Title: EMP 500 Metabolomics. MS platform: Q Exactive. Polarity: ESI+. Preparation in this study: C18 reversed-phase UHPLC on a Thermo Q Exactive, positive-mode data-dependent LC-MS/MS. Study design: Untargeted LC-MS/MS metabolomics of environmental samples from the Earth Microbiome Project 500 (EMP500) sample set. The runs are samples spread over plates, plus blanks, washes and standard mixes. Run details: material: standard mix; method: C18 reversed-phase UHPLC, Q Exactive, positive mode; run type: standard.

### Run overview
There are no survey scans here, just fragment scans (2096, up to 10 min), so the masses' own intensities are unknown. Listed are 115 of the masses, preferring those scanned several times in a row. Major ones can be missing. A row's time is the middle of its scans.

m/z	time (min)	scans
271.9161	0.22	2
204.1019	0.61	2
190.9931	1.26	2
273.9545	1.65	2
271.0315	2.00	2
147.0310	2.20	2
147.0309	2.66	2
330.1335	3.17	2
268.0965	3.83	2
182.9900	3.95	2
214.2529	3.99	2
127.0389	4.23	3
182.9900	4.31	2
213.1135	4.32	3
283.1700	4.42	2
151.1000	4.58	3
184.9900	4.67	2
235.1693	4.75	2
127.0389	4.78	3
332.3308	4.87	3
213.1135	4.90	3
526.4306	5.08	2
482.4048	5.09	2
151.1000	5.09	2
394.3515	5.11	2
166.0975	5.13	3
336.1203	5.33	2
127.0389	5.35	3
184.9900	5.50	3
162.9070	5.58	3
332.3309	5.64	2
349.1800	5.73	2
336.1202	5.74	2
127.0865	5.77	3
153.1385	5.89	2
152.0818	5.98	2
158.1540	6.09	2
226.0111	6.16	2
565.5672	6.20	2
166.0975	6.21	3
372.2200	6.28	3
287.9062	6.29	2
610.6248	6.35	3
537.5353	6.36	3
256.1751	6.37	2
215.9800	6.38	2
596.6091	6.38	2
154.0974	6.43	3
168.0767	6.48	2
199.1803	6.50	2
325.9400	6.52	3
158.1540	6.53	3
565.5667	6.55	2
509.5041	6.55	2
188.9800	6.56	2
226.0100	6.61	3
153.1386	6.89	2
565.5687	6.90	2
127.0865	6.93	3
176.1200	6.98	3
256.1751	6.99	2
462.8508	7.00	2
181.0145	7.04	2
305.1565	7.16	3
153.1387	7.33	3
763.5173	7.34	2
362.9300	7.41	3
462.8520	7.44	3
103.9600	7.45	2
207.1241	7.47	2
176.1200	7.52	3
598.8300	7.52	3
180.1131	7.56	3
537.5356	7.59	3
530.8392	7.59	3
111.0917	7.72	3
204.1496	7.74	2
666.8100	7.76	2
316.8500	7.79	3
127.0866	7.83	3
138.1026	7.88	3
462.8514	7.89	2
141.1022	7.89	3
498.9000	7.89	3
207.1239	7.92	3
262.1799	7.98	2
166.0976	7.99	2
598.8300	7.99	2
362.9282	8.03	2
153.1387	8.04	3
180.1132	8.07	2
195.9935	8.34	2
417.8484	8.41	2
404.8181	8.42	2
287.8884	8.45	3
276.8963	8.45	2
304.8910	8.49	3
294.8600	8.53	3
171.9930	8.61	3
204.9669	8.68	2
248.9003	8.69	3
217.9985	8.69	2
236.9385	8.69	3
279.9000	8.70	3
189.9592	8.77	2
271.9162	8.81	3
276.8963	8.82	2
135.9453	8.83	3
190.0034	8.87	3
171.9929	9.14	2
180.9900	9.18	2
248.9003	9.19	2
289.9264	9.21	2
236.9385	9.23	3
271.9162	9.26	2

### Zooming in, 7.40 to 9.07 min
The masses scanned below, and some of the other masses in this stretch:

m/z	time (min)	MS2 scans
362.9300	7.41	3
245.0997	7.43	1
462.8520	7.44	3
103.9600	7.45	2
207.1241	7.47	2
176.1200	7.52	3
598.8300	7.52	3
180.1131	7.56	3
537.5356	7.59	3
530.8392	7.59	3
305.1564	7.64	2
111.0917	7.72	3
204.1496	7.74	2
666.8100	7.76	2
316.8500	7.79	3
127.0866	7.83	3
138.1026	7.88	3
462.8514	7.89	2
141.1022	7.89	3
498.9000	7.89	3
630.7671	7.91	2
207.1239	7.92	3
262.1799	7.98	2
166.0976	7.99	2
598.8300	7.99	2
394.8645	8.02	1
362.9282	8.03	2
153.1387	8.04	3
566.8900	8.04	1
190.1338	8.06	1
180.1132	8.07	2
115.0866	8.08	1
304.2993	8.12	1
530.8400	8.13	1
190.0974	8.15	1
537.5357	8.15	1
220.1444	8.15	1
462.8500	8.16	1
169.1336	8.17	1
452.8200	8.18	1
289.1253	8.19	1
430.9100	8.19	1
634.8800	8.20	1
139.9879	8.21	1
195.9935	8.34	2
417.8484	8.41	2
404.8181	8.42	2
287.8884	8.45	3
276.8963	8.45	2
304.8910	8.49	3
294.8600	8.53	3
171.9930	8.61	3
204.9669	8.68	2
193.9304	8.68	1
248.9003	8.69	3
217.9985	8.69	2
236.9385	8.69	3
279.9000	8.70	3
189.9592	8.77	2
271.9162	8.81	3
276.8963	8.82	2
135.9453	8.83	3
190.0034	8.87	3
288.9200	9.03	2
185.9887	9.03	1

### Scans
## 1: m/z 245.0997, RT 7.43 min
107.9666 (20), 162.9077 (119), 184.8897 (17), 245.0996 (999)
Best ion formula, uncertain: C9H18NaO6+. This ion alone may not settle the call.

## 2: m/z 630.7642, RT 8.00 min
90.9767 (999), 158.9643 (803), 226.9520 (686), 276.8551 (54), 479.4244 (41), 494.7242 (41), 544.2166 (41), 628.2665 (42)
Likely inorganic or metal-containing ion. Estimated probability 0.80.

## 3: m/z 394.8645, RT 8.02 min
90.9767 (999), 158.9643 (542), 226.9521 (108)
Likely inorganic or metal-containing ion. Estimated probability 0.80.

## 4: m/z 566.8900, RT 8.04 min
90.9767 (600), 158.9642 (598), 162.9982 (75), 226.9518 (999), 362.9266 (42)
Likely salt cluster ion. Estimated probability 0.80.

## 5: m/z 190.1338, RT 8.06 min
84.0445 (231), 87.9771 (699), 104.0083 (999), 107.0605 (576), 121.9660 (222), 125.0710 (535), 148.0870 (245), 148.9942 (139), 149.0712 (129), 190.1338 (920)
Best ion formula, uncertain: C10H21OS+. What was isolated is the M+1 isotope of that ion.

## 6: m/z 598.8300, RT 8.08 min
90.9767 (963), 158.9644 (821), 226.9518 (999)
Likely inorganic or metal-containing ion. Estimated probability 0.80.

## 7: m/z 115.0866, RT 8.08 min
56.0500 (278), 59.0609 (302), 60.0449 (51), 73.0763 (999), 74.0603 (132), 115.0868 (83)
Ion C5H11N2O+, likely [M+H]+ of C5H10N2O; structure open. Estimated probability 0.90.
Peak formulas, by exact mass: 115.0868 = C5H11N2O+ (precursor); 74.0603 = C3H8NO+ (C2H3N lost); 73.0763 = C3H9N2+ (C2H2O lost); 60.0449 = C2H6NO+ (C3H5N lost); 59.0609 = C2H7N2+ (C3H4O lost); 56.0500 = C3H6N+ (C2H5NO lost)
Possible structures for C5H10N2O [M+H]+ (probability): N-(1-aminopropylidene)acetamide, CCC(N)=NC(C)=O, p=10%; N-ethanimidoyl-N-methylacetamide, CC(=N)N(C)C(C)=O, p=5%; not listed, p=85%

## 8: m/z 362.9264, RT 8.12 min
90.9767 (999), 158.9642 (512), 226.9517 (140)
Likely salt cluster ion. Estimated probability 0.94.

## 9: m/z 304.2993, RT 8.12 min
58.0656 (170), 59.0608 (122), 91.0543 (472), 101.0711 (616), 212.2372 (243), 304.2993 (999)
Composition C21H38N+; not identified further. Estimated probability 1.00. Likely class: Benzene and substituted derivatives.
Peak formulas, by exact mass: 304.2993 = C21H38N+ (precursor); 212.2372 = C14H30N+ (C7H8 lost); 91.0543 = C7H7+; 58.0656 = C3H8N+

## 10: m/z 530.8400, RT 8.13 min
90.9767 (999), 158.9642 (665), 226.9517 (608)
Probably not a sample metabolite as such: salt cluster ion, C5H9O12Cl2Na7K+. Estimated probability 0.85.

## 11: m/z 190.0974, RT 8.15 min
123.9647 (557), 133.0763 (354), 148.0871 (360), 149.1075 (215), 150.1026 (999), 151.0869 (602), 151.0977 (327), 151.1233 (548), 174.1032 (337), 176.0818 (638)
Ion C10H12N3O+, likely [M+H]+ of C10H11N3O; structure open. This scan alone may not settle the call. Estimated probability 0.85.
Peak formulas, by exact mass: 176.0818 = C9H10N3O+ (CH2 lost); 151.0869 = C8H11N2O+ (C2HN lost); 148.0871 = C8H10N3+ (C2H2O lost); 133.0763 = C8H9N2+ (C2H3NO lost)
Possible structures for C10H11N3O [M+H]+ (probability): 2-(4-aminophenyl)-5-methyl-4H-pyrazol-3-one, CC1=NN(c2ccc(N)cc2)C(=O)C1, p=31%; 1-(2,8-dimethylimidazo[1,2-b]pyridazin-6-yl)ethanone, CC(=O)c1cc(C)c2nc(C)cn2n1, p=4%; not listed, p=65%

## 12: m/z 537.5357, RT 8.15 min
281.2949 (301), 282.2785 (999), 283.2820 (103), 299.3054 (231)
Tentatively N-[2-(hexadecanoylamino)ethyl]hexadecanamide, CCCCCCCCCCCCCCCC(=O)NCCNC(=O)CCCCCCCCCCCCCCC or a related isomer (C34H68N2O2, [M+H]+). Estimated probability 0.68.
Peak formulas, by exact mass: 299.3054 = C18H39N2O+; 282.2785 = C18H36NO+; 281.2949 = C18H37N2+

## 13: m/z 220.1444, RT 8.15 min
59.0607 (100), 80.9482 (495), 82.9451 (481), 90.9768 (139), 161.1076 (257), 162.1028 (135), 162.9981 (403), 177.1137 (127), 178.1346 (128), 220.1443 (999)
Best ion formula, uncertain: C12H18N3O+. This ion alone may not settle the call.

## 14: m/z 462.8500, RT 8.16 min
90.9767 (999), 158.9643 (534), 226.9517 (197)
Probably not a sample metabolite as such: salt cluster ion, C4H8O10Cl2Na6K+. Estimated probability 0.87.

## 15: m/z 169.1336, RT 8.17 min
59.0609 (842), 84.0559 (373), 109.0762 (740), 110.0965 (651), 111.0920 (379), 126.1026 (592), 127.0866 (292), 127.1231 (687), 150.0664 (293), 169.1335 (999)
Ion C9H17N2O+, likely [M+H]+ of C9H16N2O; structure open. Estimated probability 0.82.
Peak formulas, by exact mass: 169.1335 = C9H17N2O+ (precursor); 127.1231 = C7H15N2+ (C2H2O lost); 127.0866 = C6H11N2O+ (C3H6 lost); 111.0920 = C6H11N2+ (C3H6O lost); 110.0965 = C7H12N+ (C2H5NO lost); 109.0762 = C6H9N2+ (C3H8O lost); 59.0609 = C2H7N2+

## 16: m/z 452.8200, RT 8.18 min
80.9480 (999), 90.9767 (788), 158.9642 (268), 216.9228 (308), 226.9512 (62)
Likely inorganic or metal-containing ion. Estimated probability 0.80.

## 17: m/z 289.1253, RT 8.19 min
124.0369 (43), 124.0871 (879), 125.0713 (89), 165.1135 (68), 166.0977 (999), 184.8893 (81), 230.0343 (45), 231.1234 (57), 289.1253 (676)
Best ion formula, uncertain: C11H22NaO7+. This ion alone may not settle the call.

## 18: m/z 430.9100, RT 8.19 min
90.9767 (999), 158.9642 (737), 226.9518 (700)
Likely salt cluster ion. Estimated probability 0.80.

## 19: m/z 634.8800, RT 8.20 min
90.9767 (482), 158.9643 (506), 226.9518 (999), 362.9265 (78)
Likely salt cluster ion. Estimated probability 0.80.

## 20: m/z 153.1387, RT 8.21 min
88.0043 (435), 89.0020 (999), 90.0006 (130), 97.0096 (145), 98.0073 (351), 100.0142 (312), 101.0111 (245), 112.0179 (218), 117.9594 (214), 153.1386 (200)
Best ion formula, uncertain: C9H17N2+. This scan alone may not settle the call. Much of the strong signal is not assigned to this ion.

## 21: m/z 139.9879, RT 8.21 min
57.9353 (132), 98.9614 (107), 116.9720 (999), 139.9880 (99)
Likely inorganic or metal-containing ion. Estimated probability 0.80.

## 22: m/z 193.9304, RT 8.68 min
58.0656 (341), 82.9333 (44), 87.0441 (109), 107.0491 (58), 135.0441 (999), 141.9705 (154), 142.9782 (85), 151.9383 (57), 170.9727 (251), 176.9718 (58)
Unassigned.

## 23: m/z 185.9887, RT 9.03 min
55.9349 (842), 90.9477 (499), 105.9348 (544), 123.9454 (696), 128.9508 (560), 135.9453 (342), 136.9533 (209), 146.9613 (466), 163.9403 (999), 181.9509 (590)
Likely inorganic or metal-containing ion. Estimated probability 0.80.

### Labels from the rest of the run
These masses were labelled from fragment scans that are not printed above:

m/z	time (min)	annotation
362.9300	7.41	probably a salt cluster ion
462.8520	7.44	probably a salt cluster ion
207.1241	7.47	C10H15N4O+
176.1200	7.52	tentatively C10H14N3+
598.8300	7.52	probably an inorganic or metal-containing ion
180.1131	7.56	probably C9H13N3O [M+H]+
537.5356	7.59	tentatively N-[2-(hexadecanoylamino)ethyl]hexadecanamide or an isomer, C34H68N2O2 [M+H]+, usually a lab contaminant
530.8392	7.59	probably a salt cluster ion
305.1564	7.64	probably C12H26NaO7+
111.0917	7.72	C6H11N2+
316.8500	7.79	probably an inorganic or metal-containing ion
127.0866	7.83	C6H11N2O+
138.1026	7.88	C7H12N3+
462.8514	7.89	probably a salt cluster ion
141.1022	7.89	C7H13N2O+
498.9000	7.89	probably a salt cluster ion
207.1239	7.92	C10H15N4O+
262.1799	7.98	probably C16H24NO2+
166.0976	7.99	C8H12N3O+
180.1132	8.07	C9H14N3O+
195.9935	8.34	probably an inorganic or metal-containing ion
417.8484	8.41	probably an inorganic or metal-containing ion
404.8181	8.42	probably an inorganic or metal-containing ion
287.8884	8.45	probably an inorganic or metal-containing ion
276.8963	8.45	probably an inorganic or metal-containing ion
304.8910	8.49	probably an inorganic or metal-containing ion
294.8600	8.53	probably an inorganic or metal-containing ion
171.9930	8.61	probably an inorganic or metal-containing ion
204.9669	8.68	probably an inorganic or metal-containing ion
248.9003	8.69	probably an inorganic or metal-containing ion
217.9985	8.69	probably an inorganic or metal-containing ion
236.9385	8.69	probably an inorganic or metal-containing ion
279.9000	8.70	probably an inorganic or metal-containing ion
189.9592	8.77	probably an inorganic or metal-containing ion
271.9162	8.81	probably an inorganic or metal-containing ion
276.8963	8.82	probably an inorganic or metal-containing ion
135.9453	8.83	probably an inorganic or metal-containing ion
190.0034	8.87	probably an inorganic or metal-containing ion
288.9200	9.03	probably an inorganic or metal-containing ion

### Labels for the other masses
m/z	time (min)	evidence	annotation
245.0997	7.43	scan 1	tentatively C9H18NaO6+
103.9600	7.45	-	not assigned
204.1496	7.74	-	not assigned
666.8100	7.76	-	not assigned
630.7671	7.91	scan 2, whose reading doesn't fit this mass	not assigned
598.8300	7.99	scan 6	probably an inorganic or metal-containing ion
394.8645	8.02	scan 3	probably an inorganic or metal-containing ion
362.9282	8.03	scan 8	probably a salt cluster ion
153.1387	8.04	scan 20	tentatively C9H17N2+ (the spectrum may be mixed)
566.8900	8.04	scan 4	probably a salt cluster ion
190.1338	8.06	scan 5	perhaps an isotope peak of C10H21OS+
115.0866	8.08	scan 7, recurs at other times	probably C5H10N2O [M+H]+ (perhaps background, or a peak's tail)
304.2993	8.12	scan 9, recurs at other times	C21H38N+ (perhaps background, or a peak's tail)
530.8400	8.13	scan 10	probably a salt cluster ion
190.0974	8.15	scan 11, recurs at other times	probably C10H11N3O [M+H]+ (perhaps background, or a peak's tail)
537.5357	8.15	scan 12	tentatively N-[2-(hexadecanoylamino)ethyl]hexadecanamide or an isomer, C34H68N2O2 [M+H]+, usually a lab contaminant
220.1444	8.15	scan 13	tentatively C12H18N3O+
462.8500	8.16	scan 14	probably a salt cluster ion
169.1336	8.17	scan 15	probably C9H16N2O [M+H]+
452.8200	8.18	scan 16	probably an inorganic or metal-containing ion
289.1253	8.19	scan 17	tentatively C11H22NaO7+
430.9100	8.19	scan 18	probably a salt cluster ion
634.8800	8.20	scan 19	probably a salt cluster ion
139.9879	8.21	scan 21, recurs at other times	probably an inorganic or metal-containing ion (perhaps background, or a peak's tail)
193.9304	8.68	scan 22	not assigned
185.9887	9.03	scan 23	probably an inorganic or metal-containing ion